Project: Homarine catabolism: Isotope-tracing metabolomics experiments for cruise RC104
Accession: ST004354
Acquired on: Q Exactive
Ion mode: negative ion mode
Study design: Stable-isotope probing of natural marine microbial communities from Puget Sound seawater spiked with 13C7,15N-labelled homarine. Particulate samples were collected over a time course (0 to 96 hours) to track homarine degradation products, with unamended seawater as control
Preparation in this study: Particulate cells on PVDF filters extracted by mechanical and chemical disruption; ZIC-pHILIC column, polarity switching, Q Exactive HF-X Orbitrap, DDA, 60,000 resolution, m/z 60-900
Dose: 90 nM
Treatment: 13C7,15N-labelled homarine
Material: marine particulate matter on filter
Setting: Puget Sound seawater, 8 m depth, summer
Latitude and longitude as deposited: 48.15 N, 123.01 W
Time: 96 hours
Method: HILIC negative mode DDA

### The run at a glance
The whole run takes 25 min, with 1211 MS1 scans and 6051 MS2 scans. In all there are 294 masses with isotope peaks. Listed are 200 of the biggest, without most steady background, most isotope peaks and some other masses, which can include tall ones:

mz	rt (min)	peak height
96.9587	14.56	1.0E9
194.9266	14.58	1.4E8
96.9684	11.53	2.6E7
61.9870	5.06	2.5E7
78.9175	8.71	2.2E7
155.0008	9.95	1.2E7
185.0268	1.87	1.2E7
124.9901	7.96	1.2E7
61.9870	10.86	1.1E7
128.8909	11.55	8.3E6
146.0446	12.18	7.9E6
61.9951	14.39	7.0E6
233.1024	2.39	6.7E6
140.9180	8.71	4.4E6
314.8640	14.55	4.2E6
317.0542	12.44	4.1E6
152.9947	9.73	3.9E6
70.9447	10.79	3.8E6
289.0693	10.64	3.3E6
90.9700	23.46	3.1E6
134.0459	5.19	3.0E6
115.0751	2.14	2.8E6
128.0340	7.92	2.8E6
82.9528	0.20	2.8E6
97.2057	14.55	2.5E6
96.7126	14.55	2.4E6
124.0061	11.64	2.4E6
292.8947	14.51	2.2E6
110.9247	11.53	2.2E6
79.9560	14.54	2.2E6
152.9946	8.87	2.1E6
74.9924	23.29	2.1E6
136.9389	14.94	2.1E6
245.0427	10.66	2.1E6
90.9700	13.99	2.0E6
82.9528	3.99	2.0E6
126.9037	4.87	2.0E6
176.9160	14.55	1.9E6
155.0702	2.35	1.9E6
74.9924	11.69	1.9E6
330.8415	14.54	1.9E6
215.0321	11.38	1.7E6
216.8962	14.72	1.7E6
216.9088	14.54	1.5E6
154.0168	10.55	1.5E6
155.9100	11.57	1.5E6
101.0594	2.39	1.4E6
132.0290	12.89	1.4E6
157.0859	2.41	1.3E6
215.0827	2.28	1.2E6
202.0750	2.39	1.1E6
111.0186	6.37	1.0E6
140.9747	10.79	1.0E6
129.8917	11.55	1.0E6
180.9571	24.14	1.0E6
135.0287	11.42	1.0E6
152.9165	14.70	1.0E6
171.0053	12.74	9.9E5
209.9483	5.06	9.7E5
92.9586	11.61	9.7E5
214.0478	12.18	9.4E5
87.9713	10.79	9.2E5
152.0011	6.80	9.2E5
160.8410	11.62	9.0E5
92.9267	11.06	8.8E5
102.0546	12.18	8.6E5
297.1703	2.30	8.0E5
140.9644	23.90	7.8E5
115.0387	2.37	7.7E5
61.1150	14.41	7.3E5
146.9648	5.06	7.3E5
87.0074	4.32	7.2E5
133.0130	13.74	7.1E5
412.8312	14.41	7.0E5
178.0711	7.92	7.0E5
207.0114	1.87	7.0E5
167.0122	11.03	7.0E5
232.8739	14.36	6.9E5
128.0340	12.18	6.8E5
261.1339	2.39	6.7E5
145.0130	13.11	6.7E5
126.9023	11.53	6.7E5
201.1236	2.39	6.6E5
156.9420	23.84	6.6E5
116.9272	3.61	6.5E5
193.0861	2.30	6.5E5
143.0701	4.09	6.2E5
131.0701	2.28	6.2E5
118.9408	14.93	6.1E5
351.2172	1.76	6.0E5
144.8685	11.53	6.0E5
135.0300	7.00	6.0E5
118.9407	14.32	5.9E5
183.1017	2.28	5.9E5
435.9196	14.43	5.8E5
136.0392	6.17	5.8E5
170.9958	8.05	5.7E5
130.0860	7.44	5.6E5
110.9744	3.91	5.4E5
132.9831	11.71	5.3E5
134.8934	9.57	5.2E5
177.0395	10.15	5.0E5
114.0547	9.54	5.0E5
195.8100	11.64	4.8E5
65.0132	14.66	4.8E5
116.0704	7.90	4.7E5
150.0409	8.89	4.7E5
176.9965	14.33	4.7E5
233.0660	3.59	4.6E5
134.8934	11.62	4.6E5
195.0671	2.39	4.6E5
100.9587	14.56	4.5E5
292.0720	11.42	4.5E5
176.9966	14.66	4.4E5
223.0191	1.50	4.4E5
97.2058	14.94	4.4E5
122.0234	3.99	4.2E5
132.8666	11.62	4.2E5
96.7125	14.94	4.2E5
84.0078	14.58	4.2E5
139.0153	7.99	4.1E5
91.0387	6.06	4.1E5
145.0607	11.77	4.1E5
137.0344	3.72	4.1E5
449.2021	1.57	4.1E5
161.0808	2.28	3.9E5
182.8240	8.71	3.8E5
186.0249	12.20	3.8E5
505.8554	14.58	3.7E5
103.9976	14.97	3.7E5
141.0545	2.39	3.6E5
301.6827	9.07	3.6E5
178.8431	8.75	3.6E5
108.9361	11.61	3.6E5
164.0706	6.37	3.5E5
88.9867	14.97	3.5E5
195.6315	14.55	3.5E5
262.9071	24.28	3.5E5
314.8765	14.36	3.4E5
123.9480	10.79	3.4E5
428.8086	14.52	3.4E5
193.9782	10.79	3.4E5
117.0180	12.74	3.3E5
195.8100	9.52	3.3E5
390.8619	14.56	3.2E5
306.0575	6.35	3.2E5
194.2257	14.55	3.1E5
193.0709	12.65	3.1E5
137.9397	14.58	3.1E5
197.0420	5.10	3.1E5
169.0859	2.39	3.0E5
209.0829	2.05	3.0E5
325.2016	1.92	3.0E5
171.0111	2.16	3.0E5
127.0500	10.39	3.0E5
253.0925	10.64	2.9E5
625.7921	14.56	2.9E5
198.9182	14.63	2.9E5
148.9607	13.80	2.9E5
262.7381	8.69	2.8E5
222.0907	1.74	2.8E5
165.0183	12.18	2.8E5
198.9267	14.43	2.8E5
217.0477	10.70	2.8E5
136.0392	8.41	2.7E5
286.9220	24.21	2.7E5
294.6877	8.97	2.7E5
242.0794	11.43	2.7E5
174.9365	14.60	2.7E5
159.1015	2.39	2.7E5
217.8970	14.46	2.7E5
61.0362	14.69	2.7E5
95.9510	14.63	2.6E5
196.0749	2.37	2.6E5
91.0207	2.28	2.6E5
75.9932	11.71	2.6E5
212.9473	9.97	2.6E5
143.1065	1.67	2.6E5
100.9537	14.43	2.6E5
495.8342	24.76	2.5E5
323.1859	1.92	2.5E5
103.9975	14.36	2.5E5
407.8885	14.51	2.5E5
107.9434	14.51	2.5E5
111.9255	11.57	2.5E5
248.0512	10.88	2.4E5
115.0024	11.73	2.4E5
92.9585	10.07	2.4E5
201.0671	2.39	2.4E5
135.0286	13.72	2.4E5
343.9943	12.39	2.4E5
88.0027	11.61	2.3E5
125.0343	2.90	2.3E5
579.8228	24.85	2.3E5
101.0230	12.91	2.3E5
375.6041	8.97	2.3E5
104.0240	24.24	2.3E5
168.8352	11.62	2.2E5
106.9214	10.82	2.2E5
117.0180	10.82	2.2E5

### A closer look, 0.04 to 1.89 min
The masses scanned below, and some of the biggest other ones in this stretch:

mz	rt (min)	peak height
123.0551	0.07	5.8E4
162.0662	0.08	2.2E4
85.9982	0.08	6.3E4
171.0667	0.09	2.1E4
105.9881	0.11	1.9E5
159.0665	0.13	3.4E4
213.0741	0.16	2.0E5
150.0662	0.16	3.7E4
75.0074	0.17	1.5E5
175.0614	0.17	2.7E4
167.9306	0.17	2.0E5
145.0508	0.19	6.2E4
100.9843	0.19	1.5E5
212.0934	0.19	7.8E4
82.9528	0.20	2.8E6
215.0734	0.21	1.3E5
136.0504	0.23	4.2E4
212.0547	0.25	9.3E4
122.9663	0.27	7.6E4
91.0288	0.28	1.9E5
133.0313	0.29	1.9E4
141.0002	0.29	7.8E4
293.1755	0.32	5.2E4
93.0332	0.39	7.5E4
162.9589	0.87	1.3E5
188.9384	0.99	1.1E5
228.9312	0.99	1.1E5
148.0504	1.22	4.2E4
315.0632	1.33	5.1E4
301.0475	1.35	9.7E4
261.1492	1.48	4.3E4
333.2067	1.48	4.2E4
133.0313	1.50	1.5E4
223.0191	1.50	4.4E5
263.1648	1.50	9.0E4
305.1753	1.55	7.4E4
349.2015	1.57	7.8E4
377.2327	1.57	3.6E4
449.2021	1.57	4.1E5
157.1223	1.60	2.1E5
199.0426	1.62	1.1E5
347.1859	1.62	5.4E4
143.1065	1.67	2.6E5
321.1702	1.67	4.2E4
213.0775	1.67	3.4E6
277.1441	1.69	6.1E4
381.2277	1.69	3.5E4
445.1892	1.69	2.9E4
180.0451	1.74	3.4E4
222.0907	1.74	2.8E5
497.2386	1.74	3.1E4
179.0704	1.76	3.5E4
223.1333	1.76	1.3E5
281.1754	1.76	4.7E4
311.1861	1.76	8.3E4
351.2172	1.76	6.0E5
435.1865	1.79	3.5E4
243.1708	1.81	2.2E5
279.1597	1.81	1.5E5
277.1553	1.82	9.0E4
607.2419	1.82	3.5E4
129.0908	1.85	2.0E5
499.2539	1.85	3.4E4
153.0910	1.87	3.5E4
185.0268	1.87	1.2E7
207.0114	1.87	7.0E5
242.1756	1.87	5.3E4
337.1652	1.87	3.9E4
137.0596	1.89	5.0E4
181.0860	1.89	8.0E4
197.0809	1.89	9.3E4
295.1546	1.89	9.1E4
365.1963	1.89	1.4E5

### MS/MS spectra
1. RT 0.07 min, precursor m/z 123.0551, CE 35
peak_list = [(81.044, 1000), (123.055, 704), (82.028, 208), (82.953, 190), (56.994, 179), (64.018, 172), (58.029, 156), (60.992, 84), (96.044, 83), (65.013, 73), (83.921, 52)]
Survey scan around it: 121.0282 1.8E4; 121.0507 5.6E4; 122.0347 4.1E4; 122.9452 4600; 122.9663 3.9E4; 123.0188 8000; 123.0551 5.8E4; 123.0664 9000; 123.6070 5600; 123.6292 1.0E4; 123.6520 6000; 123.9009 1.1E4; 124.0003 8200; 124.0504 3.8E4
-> Neutral losses: C2H2O to 81.044. Fragments with one fitting formula: 82.028 C4H4NO-, 81.044 C4H5N2-, 64.018 C4H2N-. No formula scored well. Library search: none. The spectrum may be mixed.

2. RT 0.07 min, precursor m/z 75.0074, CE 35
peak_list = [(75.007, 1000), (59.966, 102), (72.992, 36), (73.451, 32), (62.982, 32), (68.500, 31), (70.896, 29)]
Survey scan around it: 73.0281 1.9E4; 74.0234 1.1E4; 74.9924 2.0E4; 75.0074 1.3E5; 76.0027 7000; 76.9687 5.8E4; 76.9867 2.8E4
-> Reads as inorganic or metal-containing ion.

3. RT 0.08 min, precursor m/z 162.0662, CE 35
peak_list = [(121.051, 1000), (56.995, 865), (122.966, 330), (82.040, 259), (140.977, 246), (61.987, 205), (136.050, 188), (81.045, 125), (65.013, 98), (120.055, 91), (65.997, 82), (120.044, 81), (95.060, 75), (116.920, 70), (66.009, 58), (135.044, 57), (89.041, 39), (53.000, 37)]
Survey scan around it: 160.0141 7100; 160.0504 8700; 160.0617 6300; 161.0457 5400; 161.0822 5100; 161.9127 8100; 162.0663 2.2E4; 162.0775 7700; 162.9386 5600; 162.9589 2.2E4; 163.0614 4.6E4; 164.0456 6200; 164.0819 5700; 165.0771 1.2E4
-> Fragments with one fitting formula: 95.060 C5H7N2-, 82.040 C3H4N3-, 81.045 C4H5N2-. No formula scored well. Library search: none.

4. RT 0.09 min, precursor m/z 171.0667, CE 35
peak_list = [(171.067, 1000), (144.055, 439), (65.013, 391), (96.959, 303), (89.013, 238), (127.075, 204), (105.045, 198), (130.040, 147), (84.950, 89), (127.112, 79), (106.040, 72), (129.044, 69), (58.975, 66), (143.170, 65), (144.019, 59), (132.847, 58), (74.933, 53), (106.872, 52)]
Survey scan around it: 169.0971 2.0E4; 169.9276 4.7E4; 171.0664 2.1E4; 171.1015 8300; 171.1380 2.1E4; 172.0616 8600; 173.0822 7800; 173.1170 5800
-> Tentative composition C9H7N4-. The call may need more than this one scan. The spectrum may be mixed.
Peak formulas, by exact mass:
- m/z 171.067 C9H7N4- (precursor)
- m/z 144.055 C8H6N3- (loss of HCN)
- m/z 130.040 C7H4N3- (loss of C2H3N)
- m/z 129.044 C8H5N2- (loss of CH2N2)
- m/z 106.040 C5H4N3- (loss of C4H3N)
- m/z 105.045 C6H5N2- (loss of C3H2N2)
- m/z 65.013 C3HN2- (loss of C6H6N2)
Ranked candidates for C9H8N4 [M-H]-:
- 0.14 2-(2-phenylhydrazinyl)propanedinitrile, N#CC(C#N)NNc1ccccc1
- 0.05 CC(CC(C#N)C#N)C(C#N)C#N (in silico)
- 0.04 2-ethylpropane-1,1,3,3-tetracarbonitrile, CCC(C(C#N)C#N)C(C#N)C#N
- 0.77 none of these

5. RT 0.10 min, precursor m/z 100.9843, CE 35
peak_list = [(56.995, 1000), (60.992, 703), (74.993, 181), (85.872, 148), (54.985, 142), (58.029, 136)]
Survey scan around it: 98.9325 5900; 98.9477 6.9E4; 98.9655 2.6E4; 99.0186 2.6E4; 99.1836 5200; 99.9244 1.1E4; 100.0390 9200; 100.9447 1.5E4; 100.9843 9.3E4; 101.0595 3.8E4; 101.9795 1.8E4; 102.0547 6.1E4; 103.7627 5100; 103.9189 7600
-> Neutral losses: CO2 to 56.995. No formula scored well. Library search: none.

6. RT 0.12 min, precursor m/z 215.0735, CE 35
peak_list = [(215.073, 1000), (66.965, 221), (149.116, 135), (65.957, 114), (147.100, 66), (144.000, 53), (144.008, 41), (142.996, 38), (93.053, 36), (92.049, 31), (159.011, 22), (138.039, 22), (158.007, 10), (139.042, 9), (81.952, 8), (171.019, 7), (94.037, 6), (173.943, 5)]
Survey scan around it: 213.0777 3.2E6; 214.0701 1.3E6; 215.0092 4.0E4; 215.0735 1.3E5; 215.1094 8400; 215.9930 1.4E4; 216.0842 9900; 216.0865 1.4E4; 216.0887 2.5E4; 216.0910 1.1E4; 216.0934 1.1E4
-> Neutral losses: C4H8 to 159.011. No formula scored well. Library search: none.

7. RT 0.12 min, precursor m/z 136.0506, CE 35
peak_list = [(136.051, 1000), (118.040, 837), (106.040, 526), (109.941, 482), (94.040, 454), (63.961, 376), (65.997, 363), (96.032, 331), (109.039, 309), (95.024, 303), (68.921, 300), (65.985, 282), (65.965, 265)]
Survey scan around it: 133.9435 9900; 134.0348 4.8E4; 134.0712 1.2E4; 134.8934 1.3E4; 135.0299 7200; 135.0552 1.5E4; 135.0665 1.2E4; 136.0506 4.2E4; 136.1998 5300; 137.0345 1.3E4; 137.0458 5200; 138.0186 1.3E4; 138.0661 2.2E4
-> Tentative composition C6H6N3O-. This scan alone may not settle the call.
Peak formulas, by exact mass:
- m/z 136.051 C6H6N3O- (precursor)
- m/z 118.040 C6H4N3- (loss of H2O)
- m/z 109.039 C5H5N2O- (loss of HCN)
- m/z 106.040 C5H4N3- (loss of CH2O)
- m/z 96.032 C4H4N2O-•
- m/z 95.024 C4H3N2O- (loss of C2H3N)
- m/z 94.040 C4H4N3- (loss of C2H2O)
- m/z 65.997 C3NO- (loss of C3H6N2)

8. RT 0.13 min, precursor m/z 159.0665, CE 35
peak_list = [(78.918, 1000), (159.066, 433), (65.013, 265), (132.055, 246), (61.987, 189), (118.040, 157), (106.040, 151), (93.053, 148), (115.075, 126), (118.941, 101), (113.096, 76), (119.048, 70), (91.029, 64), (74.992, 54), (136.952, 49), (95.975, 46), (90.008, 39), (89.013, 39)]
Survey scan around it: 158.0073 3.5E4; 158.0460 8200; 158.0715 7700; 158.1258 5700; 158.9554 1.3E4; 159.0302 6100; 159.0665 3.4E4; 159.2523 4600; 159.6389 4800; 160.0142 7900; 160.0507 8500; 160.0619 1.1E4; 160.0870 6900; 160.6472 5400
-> Tentative composition C8H7N4-. This scan alone may not settle the call.

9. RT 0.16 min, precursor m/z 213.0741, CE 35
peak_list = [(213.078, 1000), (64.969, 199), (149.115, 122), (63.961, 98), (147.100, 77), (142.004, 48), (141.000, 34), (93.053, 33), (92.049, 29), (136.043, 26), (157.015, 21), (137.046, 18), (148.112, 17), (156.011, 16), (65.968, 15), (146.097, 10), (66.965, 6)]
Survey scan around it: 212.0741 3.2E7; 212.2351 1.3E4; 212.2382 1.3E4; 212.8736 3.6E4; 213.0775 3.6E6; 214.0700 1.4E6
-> Fragments with one fitting formula: 92.049 C6H6N-. No formula scored well. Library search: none. The spectrum may be mixed.

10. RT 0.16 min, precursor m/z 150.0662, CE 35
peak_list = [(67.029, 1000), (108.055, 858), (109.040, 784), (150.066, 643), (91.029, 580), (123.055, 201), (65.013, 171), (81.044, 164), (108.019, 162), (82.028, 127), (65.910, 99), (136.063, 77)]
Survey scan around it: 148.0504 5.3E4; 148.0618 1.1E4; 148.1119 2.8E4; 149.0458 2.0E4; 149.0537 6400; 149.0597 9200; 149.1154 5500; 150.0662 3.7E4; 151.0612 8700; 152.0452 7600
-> Neutral losses: HCN to 123.055, C2H2O to 108.055, C3H6 to 108.019. Candidate ion formulas, none certain: C7H8N3O-, score 0.76. If right, neutral C7H9N3O, [M-H]-. Under C7H8N3O-: assigned product ions: 123.055 C6H7N2O-, 109.040 C5H5N2O-, 108.055 C5H6N3-, 108.019 C4H2N3O-, 91.029 C5H3N2-, 82.028 C4H4NO-, 81.044 C4H5N2-, 67.029 C3H3N2-, 65.013 C3HN2-. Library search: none.

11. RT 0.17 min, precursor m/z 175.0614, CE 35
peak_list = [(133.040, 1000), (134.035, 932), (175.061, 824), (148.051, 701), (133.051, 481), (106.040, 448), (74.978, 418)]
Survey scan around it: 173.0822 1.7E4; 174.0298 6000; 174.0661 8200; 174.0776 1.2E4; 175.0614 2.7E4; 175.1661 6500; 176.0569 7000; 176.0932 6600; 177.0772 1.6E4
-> Ion C8H7N4O-, likely [M-H]- of C8H8N4O; structure open. This scan alone may not settle the call.
Peak formulas, by exact mass:
- m/z 175.061 C8H7N4O- (precursor)
- m/z 134.035 C6H4N3O- (loss of C2H3N)
- m/z 133.051 C6H5N4- (loss of C2H2O)
- m/z 133.040 C7H5N2O- (loss of CH2N2)
- m/z 106.040 C5H4N3- (loss of C3H3NO)

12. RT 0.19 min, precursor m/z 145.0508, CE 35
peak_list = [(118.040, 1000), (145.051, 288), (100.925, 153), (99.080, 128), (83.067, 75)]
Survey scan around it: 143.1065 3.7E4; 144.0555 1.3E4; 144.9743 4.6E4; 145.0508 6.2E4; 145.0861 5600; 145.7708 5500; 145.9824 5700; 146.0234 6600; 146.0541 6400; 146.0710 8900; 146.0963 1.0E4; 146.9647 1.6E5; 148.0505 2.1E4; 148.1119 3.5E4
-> Ion C7H5N4-, likely [M-H]- of C7H6N4; structure open. This scan alone may not settle the call.
Peak formulas, by exact mass:
- m/z 145.051 C7H5N4- (precursor)
- m/z 118.040 C6H4N3- (loss of HCN)

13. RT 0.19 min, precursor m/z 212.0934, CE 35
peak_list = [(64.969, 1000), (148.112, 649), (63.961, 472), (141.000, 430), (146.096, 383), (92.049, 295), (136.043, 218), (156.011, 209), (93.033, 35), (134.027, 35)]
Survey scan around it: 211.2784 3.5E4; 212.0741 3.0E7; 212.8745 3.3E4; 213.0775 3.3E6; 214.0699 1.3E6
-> Fragments with one fitting formula: 148.112 C10H14N-, 146.096 C10H12N-, 92.049 C6H6N-. No formula scored well. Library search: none. The spectrum may be mixed.

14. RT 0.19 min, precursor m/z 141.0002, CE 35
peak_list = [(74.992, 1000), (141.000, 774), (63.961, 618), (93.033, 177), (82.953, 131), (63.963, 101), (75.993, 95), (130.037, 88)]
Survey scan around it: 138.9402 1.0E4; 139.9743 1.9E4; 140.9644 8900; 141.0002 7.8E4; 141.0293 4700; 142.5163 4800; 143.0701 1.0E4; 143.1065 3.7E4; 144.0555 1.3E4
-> Reads as inorganic or metal-containing ion. This scan alone may not settle the call.

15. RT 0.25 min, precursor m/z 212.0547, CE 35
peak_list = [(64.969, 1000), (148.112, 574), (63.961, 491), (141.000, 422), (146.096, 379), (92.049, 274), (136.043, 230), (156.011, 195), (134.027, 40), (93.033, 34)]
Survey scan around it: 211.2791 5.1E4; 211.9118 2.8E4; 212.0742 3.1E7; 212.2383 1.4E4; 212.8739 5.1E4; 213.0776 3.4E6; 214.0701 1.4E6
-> Tentative composition C9H10NO5-. The call may need more than this one scan. The spectrum may be mixed.

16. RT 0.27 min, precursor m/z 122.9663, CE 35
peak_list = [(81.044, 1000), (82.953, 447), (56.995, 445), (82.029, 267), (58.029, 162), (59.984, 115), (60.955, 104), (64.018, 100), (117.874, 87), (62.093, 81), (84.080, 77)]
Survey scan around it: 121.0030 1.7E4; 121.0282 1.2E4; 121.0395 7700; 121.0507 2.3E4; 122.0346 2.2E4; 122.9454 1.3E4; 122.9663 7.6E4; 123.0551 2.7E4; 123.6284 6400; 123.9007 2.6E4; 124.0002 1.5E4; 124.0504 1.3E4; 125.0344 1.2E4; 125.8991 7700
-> No formula scored well. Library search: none.

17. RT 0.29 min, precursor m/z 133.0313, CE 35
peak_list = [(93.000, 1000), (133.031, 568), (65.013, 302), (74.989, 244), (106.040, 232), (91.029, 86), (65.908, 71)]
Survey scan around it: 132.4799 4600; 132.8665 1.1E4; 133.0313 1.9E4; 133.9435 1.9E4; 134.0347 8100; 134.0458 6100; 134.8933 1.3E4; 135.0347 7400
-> No formula scored well. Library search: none.

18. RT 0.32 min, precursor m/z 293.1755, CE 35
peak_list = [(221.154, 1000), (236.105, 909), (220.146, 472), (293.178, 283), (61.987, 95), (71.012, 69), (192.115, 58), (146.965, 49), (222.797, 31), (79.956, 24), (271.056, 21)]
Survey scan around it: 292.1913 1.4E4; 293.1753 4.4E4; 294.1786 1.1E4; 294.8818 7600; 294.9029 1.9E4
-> Ion formula C17H25O4-; adduct and structure open. This scan alone may not settle the call.

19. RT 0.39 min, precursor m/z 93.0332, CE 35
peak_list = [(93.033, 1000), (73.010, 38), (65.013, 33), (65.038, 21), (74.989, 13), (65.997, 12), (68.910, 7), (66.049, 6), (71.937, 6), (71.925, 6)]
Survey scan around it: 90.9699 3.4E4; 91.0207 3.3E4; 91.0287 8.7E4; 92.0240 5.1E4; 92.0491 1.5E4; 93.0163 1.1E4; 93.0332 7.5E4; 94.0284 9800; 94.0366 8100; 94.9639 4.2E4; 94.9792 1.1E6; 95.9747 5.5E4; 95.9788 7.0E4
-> Neutral losses: CO to 65.038. Fragments with one fitting formula: 65.038 C5H5-. No formula scored well. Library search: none.

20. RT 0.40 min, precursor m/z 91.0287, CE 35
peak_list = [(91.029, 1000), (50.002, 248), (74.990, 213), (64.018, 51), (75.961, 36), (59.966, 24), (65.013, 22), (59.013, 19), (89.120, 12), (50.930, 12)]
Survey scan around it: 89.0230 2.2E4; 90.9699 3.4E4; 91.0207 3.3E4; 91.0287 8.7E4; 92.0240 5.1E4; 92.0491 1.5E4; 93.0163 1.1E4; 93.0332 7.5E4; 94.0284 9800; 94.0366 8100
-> Neutral losses: HCN to 64.018. Fragments with one fitting formula: 64.018 C4H2N-. No formula scored well. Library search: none.

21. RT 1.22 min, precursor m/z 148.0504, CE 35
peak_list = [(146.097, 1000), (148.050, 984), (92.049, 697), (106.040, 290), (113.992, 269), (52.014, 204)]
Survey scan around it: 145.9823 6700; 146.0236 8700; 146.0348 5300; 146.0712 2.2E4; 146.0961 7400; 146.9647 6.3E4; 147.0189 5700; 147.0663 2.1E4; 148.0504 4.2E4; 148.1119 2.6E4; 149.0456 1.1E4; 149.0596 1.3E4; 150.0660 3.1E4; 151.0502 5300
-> Neutral losses: C2H2O to 106.040. Fragments with one fitting formula: 92.049 C6H6N-. No formula scored well. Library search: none.

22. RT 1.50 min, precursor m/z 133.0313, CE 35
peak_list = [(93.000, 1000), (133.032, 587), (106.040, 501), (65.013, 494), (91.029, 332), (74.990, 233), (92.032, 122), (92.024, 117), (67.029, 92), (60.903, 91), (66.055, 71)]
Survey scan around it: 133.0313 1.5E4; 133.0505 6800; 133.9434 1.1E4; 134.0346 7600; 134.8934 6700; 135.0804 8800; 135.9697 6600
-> No formula scored well. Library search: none.

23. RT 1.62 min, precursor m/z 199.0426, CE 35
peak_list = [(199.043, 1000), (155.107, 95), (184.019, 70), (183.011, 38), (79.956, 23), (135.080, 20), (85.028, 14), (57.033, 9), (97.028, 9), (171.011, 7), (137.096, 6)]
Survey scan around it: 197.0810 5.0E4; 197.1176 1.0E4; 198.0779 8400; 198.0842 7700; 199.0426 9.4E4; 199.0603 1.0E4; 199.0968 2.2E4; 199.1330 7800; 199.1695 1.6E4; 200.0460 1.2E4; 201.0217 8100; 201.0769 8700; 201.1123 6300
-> Fragments with one fitting formula: 135.080 C9H11O-, 85.028 C4H5O2-, 57.033 C3H5O-. No formula scored well. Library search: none.

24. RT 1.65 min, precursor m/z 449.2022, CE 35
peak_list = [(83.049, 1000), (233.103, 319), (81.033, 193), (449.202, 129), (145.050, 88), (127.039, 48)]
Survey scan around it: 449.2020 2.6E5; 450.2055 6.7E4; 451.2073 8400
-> Ion C20H33O11-, likely [M-H]- of C20H34O11; structure open. Class: Carboxylic acids and derivatives.
Peak formulas, by exact mass:
- m/z 449.202 C20H33O11- (precursor)
- m/z 145.050 C6H9O4-
- m/z 127.039 C6H7O3-
- m/z 83.049 C5H7O-
- m/z 81.033 C5H5O-
Ranked candidates for C20H34O11 [M-H]-:
- 0.16 O=C(O)CCCCC(=O)OCCOCCOC(=O)CCCCC(=O)OCCOCCO (in silico)
- 0.03 O=C(O)CCCCC(=O)OCCOCCOCCOCCOC(=O)CCCCC(=O)O
- 0.81 none of these

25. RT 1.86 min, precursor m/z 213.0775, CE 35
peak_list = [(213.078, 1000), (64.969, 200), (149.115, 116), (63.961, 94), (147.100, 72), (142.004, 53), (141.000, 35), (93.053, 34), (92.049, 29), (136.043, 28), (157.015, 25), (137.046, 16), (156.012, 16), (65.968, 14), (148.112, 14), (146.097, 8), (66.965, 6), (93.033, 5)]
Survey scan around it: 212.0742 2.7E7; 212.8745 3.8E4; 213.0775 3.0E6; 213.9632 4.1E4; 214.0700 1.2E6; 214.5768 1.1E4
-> Fragments with one fitting formula: 148.112 C10H14N-, 92.049 C6H6N-. No formula scored well. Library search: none.

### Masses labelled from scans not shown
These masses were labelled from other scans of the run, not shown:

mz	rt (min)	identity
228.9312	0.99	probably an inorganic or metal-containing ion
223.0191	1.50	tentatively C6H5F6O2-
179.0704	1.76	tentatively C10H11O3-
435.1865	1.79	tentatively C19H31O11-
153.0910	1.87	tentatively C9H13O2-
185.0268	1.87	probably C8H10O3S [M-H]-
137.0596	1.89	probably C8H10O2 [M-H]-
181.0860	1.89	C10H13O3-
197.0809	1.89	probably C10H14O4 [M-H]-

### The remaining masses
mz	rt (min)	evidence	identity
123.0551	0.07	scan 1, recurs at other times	unknown (perhaps background, or a peak's tail)
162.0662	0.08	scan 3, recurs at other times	unknown (perhaps background, or a peak's tail)
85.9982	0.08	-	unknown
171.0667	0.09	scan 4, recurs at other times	tentatively C9H7N4- (the spectrum may be mixed) (perhaps background, or a peak's tail)
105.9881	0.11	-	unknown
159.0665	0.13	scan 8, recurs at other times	tentatively C8H7N4- (perhaps background, or a peak's tail)
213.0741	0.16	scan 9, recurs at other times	unknown (perhaps background, or a peak's tail)
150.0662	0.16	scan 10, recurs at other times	unknown (perhaps background, or a peak's tail)
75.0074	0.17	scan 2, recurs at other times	probably an inorganic or metal-containing ion (perhaps background, or a peak's tail)
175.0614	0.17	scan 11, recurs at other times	probably C8H8N4O [M-H]- (perhaps background, or a peak's tail)
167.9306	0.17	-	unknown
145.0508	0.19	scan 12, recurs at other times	probably C7H6N4 [M-H]- (perhaps background, or a peak's tail)
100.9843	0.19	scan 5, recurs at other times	unknown (perhaps background, or a peak's tail)
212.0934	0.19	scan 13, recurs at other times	unknown (perhaps background, or a peak's tail)
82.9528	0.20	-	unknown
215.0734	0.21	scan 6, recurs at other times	unknown (perhaps background, or a peak's tail)
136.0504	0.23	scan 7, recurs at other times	tentatively C6H6N3O- (perhaps background, or a peak's tail)
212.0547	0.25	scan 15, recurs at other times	tentatively C9H10NO5- (the spectrum may be mixed) (perhaps background, or a peak's tail)
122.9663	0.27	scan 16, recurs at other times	unknown (perhaps background, or a peak's tail)
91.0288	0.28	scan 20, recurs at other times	unknown (perhaps background, or a peak's tail)
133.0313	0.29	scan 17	unknown
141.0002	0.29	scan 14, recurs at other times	probably an inorganic or metal-containing ion (perhaps background, or a peak's tail)
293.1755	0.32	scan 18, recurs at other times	probably C17H25O4- (perhaps background, or a peak's tail)
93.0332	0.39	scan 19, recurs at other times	unknown (perhaps background, or a peak's tail)
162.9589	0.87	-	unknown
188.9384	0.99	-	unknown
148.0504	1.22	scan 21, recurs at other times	unknown (perhaps background, or a peak's tail)
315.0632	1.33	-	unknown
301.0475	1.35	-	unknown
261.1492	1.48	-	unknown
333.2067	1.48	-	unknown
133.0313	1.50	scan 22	unknown
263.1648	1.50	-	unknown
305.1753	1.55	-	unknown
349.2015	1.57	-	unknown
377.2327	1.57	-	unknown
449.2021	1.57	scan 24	probably C20H34O11 [M-H]-
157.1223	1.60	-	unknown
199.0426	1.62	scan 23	unknown
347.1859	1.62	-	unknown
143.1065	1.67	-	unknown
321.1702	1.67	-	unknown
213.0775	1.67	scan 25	unknown
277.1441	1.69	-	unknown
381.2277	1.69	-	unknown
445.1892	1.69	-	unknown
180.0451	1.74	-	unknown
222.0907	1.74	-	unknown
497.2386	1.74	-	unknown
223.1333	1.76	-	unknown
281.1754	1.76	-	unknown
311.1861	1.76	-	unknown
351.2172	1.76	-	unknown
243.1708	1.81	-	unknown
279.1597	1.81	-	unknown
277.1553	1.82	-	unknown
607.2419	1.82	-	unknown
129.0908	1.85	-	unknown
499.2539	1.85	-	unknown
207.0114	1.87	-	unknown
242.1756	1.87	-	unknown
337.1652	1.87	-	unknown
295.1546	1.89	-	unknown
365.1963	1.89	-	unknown